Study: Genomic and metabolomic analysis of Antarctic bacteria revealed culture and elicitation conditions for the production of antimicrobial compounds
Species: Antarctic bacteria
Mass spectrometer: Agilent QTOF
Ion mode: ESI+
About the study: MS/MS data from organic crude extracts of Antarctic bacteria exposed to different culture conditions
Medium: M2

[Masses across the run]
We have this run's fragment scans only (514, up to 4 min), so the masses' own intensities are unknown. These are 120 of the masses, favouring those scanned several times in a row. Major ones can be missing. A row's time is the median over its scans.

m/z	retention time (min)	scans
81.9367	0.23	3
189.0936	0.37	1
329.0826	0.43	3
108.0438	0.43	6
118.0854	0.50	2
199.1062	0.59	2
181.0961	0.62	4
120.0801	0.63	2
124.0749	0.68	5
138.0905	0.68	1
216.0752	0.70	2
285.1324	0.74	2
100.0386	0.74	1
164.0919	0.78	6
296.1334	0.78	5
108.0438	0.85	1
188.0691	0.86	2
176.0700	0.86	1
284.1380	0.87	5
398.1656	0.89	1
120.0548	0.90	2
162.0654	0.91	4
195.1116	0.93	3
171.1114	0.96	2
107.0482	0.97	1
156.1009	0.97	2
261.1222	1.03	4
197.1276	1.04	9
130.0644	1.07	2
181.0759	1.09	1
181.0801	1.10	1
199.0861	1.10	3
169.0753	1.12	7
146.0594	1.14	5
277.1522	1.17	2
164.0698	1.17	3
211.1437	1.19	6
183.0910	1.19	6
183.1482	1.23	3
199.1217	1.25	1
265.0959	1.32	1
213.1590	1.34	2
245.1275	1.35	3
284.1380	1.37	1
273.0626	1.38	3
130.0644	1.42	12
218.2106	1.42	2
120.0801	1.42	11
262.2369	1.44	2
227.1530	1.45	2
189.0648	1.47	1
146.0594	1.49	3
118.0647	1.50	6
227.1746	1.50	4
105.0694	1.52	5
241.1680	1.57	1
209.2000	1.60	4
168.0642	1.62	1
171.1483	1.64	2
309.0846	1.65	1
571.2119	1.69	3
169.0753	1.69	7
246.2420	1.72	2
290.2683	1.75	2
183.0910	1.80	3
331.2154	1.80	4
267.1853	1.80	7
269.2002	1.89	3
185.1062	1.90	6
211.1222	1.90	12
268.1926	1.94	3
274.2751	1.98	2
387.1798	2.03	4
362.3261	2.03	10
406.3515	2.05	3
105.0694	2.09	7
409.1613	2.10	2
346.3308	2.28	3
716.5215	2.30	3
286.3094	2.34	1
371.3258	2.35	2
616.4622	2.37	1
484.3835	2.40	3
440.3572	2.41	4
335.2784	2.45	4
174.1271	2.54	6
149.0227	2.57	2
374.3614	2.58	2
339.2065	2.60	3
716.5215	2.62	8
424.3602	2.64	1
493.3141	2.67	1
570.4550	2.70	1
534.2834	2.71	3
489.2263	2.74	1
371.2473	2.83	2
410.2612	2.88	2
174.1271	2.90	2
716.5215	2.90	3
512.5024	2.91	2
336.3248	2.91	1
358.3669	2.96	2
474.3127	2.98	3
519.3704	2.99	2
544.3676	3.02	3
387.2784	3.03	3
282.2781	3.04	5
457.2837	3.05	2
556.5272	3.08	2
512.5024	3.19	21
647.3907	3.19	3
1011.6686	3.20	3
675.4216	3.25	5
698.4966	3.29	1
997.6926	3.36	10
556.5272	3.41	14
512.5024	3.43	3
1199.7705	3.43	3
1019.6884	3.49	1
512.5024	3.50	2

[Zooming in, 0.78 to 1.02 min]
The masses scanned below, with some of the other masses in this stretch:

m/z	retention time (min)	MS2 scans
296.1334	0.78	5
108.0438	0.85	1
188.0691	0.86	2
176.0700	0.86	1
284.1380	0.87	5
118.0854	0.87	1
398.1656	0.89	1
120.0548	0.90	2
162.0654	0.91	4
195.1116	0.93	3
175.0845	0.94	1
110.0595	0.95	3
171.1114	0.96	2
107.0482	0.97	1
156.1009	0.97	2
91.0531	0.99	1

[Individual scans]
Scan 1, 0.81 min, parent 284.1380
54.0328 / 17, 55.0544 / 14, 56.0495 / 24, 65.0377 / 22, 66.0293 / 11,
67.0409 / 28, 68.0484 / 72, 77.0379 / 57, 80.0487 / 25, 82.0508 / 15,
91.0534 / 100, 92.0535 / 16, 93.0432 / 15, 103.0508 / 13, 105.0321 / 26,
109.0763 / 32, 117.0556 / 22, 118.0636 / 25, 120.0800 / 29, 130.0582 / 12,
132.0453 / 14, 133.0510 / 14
Likely formula C16H17N3O2 ([M+H]+, ion C16H18N3O2+).
Annotated peaks: 54.0328: C3H4N+; 55.0544: C4H7+; 56.0495: C3H6N+; 65.0377: C5H5+; 68.0484: C4H6N+; 77.0379: C6H5+; 80.0487: C5H6N+; 91.0534: C7H7+; 93.0432: C5H5N2+; 103.0508: C3H7N2O2+; 109.0763: C6H9N2+; 118.0636: C8H8N+; 120.0800: C8H10N+; 132.0453: C8H6NO+

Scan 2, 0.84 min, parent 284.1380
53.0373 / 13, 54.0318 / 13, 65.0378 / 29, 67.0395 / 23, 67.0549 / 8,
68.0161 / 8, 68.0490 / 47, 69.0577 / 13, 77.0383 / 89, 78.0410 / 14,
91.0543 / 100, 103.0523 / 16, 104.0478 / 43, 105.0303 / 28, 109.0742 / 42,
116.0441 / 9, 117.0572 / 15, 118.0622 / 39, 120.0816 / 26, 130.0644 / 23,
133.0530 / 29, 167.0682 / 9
Likely formula C16H17N3O2 ([M+H]+, ion C16H18N3O2+).
Annotated peaks: 53.0373: C4H5+; 65.0378: C5H5+; 67.0549: C5H7+; 68.0490: C4H6N+; 77.0383: C6H5+; 91.0543: C7H7+; 103.0523: C8H7+; 104.0478: C7H6N+; 109.0742: C6H9N2+; 116.0441: C3H6N3O2+; 118.0622: C3H8N3O2+; 120.0816: C8H10N+; 130.0644: C9H8N+

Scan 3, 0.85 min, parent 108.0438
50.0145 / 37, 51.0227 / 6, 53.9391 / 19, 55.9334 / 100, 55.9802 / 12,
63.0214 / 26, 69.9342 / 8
Best ion formula, uncertain: C6H6NO+. This scan alone may not settle the call. Much of the strong signal is not assigned to this ion.

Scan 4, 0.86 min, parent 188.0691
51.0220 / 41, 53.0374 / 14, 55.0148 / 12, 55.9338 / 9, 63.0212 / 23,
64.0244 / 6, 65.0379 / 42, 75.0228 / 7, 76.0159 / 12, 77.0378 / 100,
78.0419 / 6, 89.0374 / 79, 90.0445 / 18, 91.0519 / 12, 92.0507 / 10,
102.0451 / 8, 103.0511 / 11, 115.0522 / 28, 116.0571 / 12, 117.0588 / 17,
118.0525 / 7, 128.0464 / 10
Ion formula C11H10NO2+; adduct and structure open.
Annotated peaks: 51.0220: C4H3+; 53.0374: C4H5+; 63.0212: C5H3+; 65.0379: C5H5+; 77.0378: C6H5+; 89.0374: C7H5+ (C4H5NO2 lost); 92.0507: C6H6N+ (C5H4O2 lost)

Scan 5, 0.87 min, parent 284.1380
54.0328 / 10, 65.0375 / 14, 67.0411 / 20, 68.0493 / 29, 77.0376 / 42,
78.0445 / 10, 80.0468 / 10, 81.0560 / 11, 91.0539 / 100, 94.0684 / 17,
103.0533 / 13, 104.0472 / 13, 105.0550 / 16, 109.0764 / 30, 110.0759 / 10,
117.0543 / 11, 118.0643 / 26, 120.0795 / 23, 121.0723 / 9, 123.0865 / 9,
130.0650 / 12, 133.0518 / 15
Likely formula C16H17N3O2 ([M+H]+, ion C16H18N3O2+).
Annotated peaks: 54.0328: C3H4N+; 65.0375: C5H5+; 68.0493: C4H6N+; 77.0376: C6H5+; 91.0539: C7H7+; 103.0533: C8H7+; 109.0764: C6H9N2+; 118.0643: C8H8N+; 120.0795: C8H10N+; 130.0650: C9H8N+

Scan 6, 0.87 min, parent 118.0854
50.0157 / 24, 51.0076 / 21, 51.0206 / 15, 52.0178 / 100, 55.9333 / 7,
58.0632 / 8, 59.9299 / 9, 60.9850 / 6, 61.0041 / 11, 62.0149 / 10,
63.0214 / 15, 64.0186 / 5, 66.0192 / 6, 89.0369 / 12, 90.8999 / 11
Ion formula C5H12NO2+; adduct and structure open. This scan alone may not settle the call.
Annotated peaks: 52.0178: C3H2N+

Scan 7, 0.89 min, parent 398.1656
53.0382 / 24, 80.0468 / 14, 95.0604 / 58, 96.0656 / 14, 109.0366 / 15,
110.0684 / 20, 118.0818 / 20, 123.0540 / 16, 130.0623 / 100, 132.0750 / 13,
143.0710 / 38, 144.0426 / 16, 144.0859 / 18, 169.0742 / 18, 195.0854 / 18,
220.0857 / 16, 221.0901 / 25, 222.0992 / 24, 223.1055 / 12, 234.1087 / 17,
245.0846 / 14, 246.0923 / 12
Neutral losses: C8H13NO5 to 195.0854. Low-mass fragments fit 95.0604 C5H7N2+. No confident formula. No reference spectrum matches.

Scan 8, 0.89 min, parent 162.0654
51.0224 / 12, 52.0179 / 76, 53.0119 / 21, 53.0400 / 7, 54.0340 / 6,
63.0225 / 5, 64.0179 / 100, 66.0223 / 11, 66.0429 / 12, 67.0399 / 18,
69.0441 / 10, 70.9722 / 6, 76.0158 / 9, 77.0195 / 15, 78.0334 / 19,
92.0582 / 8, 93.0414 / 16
Best ion formula, uncertain: C8H8N3O+.
Annotated peaks: 51.0224: C4H3+; 52.0179: C3H2N+; 53.0119: C2HN2+; 53.0400: C4H5+; 54.0340: C3H4N+; 63.0225: C5H3+ (C3H5N3O lost); 64.0179: C4H2N+ (C4H6N2O lost); 69.0441: C3H5N2+ (C5H3NO lost); 78.0334: C5H4N+ (C3H4N2O lost)
Chance of each structure for C8H7N3O [M+H]+: 1-([1,2,4]triazolo[1,5-a]pyridin-2-yl)ethanone, CC(=O)c1nc2ccccn2n1: 7%; 6-methylpyrazolo[1,5-a]pyrimidine-2-carbaldehyde, Cc1cnc2cc(C=O)nn2c1: 5%; 1-Acetyl-1H-benzotriazole, CC(=O)n1nnc2ccccc21: 4%; other: 84%

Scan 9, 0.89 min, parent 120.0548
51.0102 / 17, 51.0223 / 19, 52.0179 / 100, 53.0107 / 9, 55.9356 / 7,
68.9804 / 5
Ion formula C6H6N3+; adduct and structure open.
Annotated peaks: 51.0223: C4H3+ (C2H3N3 lost); 52.0179: C3H2N+ (C3H4N2 lost)

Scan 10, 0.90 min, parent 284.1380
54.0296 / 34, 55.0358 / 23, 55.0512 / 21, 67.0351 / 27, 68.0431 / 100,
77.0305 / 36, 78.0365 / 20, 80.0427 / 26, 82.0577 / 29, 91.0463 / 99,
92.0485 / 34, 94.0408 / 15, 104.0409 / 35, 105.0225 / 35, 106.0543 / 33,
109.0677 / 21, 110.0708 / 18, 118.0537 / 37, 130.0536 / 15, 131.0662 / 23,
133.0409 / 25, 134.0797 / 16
Ion formula C16H18N3O2+; adduct and structure open. This scan alone may not settle the call. Much of the strong signal is not assigned to this ion.

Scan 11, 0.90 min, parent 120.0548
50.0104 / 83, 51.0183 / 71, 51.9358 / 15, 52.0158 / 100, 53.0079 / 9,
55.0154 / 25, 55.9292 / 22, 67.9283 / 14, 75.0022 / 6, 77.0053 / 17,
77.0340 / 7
Best ion formula, uncertain: C6H6N3+. This scan alone may not settle the call. Much of the strong signal is not assigned to this ion.

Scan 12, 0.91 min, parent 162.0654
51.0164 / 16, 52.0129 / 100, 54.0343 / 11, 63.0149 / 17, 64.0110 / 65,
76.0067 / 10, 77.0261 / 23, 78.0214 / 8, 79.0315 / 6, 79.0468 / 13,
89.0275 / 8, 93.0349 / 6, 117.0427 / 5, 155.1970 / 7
Best ion formula, uncertain: C8H8N3O+. This scan alone may not settle the call. Much of the strong signal is not assigned to this ion.

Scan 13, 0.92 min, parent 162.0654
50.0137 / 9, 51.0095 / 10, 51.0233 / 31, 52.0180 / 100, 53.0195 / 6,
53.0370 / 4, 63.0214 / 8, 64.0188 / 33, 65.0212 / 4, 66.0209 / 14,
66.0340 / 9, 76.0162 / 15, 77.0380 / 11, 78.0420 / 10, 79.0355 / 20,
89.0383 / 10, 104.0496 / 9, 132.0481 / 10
Likely formula C8H7N3O ([M+H]+, ion C8H8N3O+).
Annotated peaks: 51.0233: C4H3+; 52.0180: C3H2N+; 53.0370: C4H5+; 63.0214: C5H3+ (C3H5N3O lost); 64.0188: C4H2N+ (C4H6N2O lost); 66.0340: C4H4N+ (C4H4N2O lost); 77.0380: C6H5+ (C2H3N3O lost); 89.0383: C7H5+ (CH3N3O lost); 104.0496: C7H6N+ (CH2N2O lost)

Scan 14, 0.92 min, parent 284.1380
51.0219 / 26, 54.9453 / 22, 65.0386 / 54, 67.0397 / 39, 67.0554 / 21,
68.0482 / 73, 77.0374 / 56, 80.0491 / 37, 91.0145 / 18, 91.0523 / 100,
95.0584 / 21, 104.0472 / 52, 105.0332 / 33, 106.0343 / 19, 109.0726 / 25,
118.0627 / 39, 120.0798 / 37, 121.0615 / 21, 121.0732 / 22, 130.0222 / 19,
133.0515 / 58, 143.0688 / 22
Likely formula C16H17N3O2 ([M+H]+, ion C16H18N3O2+).
Annotated peaks: 51.0219: C4H3+; 65.0386: C5H5+; 67.0554: C5H7+; 68.0482: C4H6N+; 77.0374: C6H5+; 80.0491: C5H6N+; 91.0523: C7H7+; 105.0332: C7H5O+; 120.0798: C8H10N+

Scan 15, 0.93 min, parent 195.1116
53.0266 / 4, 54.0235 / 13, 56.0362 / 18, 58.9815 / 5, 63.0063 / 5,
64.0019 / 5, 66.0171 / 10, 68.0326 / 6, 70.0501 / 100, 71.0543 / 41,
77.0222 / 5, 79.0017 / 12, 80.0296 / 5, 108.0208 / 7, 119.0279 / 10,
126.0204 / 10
Best ion formula, uncertain: C10H15N2O2+. This scan alone may not settle the call. Much of the strong signal is not assigned to this ion.

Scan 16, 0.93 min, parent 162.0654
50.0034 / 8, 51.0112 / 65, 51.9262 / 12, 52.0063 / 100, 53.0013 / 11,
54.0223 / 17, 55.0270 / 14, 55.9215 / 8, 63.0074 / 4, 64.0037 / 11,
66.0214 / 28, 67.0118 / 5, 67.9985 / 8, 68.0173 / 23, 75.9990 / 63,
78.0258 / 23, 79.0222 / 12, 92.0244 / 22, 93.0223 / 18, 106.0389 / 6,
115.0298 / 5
Likely formula C8H7N3O ([M+H]+, ion C8H8N3O+). This scan alone may not settle the call.
Annotated peaks: 50.0034: C3N+; 53.0013: C3HO+; 92.0244: C4H2N3+ (C4H6O lost); 106.0389: C5H4N3+ (C3H4O lost)

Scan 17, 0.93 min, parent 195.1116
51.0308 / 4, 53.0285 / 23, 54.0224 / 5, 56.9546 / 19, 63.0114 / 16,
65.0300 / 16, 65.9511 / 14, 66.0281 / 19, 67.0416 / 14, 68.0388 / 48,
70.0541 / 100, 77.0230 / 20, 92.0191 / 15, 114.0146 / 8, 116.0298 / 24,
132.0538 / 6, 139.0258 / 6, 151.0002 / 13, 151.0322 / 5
Best ion formula, uncertain: C10H15N2O2+. This scan alone may not settle the call. Much of the strong signal is not assigned to this ion.

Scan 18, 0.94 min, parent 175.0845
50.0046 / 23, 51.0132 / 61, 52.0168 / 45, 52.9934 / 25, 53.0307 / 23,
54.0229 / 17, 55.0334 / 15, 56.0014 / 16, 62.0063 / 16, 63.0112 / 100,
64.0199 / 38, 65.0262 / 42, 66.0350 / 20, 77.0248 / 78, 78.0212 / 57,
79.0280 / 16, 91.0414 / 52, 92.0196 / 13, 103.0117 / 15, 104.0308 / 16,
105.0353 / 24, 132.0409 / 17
Likely formula C10H10N2O ([M+H]+, ion C10H11N2O+). This scan alone may not settle the call.
Annotated peaks: 52.0168: C3H2N+; 66.0350: C4H4N+
Chance of each structure for C10H10N2O [M+H]+: edaravone, CC1=NN(c2ccccc2)C(=O)C1: 8%; 6-Phenyl-2,3,4,5-tetrahydropyridazin-3-one, O=C1CCC(c2ccccc2)=NN1: 6%; 5-[2-(1,2,3,4-tetrahydropyridin-2-yl)ethynyl]-1,2-oxazole, C(#CC1CCC=CN1)c1ccno1: 3%; other: 83%

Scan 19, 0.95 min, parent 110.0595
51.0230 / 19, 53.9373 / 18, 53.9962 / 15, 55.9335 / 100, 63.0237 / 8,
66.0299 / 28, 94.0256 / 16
Likely formula C6H7NO ([M+H]+, ion C6H8NO+). Much of the strong signal is not assigned to this ion.

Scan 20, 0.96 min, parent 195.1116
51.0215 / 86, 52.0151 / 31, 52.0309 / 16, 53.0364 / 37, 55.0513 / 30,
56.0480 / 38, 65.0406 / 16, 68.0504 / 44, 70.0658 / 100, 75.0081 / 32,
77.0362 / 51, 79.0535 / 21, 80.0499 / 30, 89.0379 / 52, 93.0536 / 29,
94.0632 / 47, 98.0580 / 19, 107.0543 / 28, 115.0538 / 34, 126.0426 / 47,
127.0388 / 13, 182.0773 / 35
Best ion formula, uncertain: C10H15N2O2+.
Annotated peaks: 51.0215: C4H3+; 56.0480: C3H6N+; 68.0504: C4H6N+; 70.0658: C4H8N+; 79.0535: C6H7+; 80.0499: C5H6N+; 89.0379: C7H5+; 94.0632: C6H8N+; 115.0538: C9H7+

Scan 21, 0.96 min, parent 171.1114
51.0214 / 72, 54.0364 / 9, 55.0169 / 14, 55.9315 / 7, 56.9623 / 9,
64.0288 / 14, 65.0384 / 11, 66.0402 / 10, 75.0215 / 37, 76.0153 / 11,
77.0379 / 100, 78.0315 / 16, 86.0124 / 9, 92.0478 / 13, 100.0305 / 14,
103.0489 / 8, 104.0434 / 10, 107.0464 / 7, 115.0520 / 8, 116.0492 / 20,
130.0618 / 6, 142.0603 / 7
Likely formula C8H14N2O2 ([M+H]+, ion C8H15N2O2+). This scan alone may not settle the call.
Annotated peaks: 51.0214: C4H3+; 55.0169: C3H3O+; 65.0384: C5H5+; 77.0379: C6H5+; 92.0478: C6H6N+; 103.0489: C3H7N2O2+ (C5H8 lost)

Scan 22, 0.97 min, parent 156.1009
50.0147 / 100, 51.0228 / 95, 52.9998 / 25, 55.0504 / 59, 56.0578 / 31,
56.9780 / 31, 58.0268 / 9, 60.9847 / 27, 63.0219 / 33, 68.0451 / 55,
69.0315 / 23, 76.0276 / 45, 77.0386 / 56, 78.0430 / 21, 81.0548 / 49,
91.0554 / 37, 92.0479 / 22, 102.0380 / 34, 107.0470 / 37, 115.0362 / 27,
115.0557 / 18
Likely formula C8H13NO2 ([M+H]+, ion C8H14NO2+). Much of the strong signal is not assigned to this ion.

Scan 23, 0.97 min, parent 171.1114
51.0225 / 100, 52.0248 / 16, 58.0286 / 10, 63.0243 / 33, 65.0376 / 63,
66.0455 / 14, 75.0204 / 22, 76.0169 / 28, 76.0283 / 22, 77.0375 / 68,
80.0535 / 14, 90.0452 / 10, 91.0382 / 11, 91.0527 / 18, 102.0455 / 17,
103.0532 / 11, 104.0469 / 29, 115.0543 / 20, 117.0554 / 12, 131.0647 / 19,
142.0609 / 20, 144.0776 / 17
Best ion formula, uncertain: C8H15N2O2+.
Annotated peaks: 51.0225: C4H3+; 58.0286: C2H4NO+; 63.0243: C5H3+; 65.0376: C5H5+; 77.0375: C6H5+; 91.0527: C7H7+

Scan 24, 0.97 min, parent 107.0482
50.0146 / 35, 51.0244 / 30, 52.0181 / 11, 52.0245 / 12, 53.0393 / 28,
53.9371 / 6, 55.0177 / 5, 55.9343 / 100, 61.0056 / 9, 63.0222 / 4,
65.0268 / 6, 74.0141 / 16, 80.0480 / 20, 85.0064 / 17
Ion formula C7H7O+; adduct and structure open. This scan alone may not settle the call. Much of the strong signal is not assigned to this ion.

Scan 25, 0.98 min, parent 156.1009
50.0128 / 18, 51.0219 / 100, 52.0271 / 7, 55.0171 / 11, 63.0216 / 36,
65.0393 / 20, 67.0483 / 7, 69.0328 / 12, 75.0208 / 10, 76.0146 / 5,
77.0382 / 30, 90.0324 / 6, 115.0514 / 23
Ion formula C8H14NO2+; adduct and structure open.
Annotated peaks: 51.0219: C4H3+; 55.0171: C3H3O+; 63.0216: C5H3+; 65.0393: C5H5+ (C3H9NO2 lost); 69.0328: C4H5O+ (C4H9NO lost); 77.0382: C6H5+; 90.0324: C6H4N+

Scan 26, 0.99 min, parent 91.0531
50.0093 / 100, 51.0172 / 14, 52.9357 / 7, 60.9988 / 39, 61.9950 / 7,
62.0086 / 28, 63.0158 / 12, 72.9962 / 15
Best ion formula, uncertain: C7H7+. This scan alone may not settle the call. Much of the strong signal is not assigned to this ion.

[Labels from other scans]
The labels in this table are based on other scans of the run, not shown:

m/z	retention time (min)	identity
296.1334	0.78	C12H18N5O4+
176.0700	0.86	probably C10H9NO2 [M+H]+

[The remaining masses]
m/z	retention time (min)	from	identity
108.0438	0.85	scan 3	tentatively C6H6NO+ (the spectrum may be mixed)
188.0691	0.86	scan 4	C11H10NO2+
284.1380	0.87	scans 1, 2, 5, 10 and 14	probably C16H17N3O2 [M+H]+
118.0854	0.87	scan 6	probably C5H12NO2+
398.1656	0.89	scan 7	unknown
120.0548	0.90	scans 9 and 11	C6H6N3+
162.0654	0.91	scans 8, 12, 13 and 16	probably C8H7N3O [M+H]+
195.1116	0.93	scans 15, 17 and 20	tentatively C10H15N2O2+ (the spectrum may be mixed)
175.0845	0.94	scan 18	probably C10H10N2O [M+H]+
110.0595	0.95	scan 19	probably C6H7NO [M+H]+ (the spectrum may be mixed)
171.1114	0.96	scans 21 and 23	probably C8H14N2O2 [M+H]+
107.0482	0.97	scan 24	probably C7H7O+ (the spectrum may be mixed)
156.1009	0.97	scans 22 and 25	probably C8H13NO2 [M+H]+ (the spectrum may be mixed)
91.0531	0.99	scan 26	tentatively C7H7+ (the spectrum may be mixed)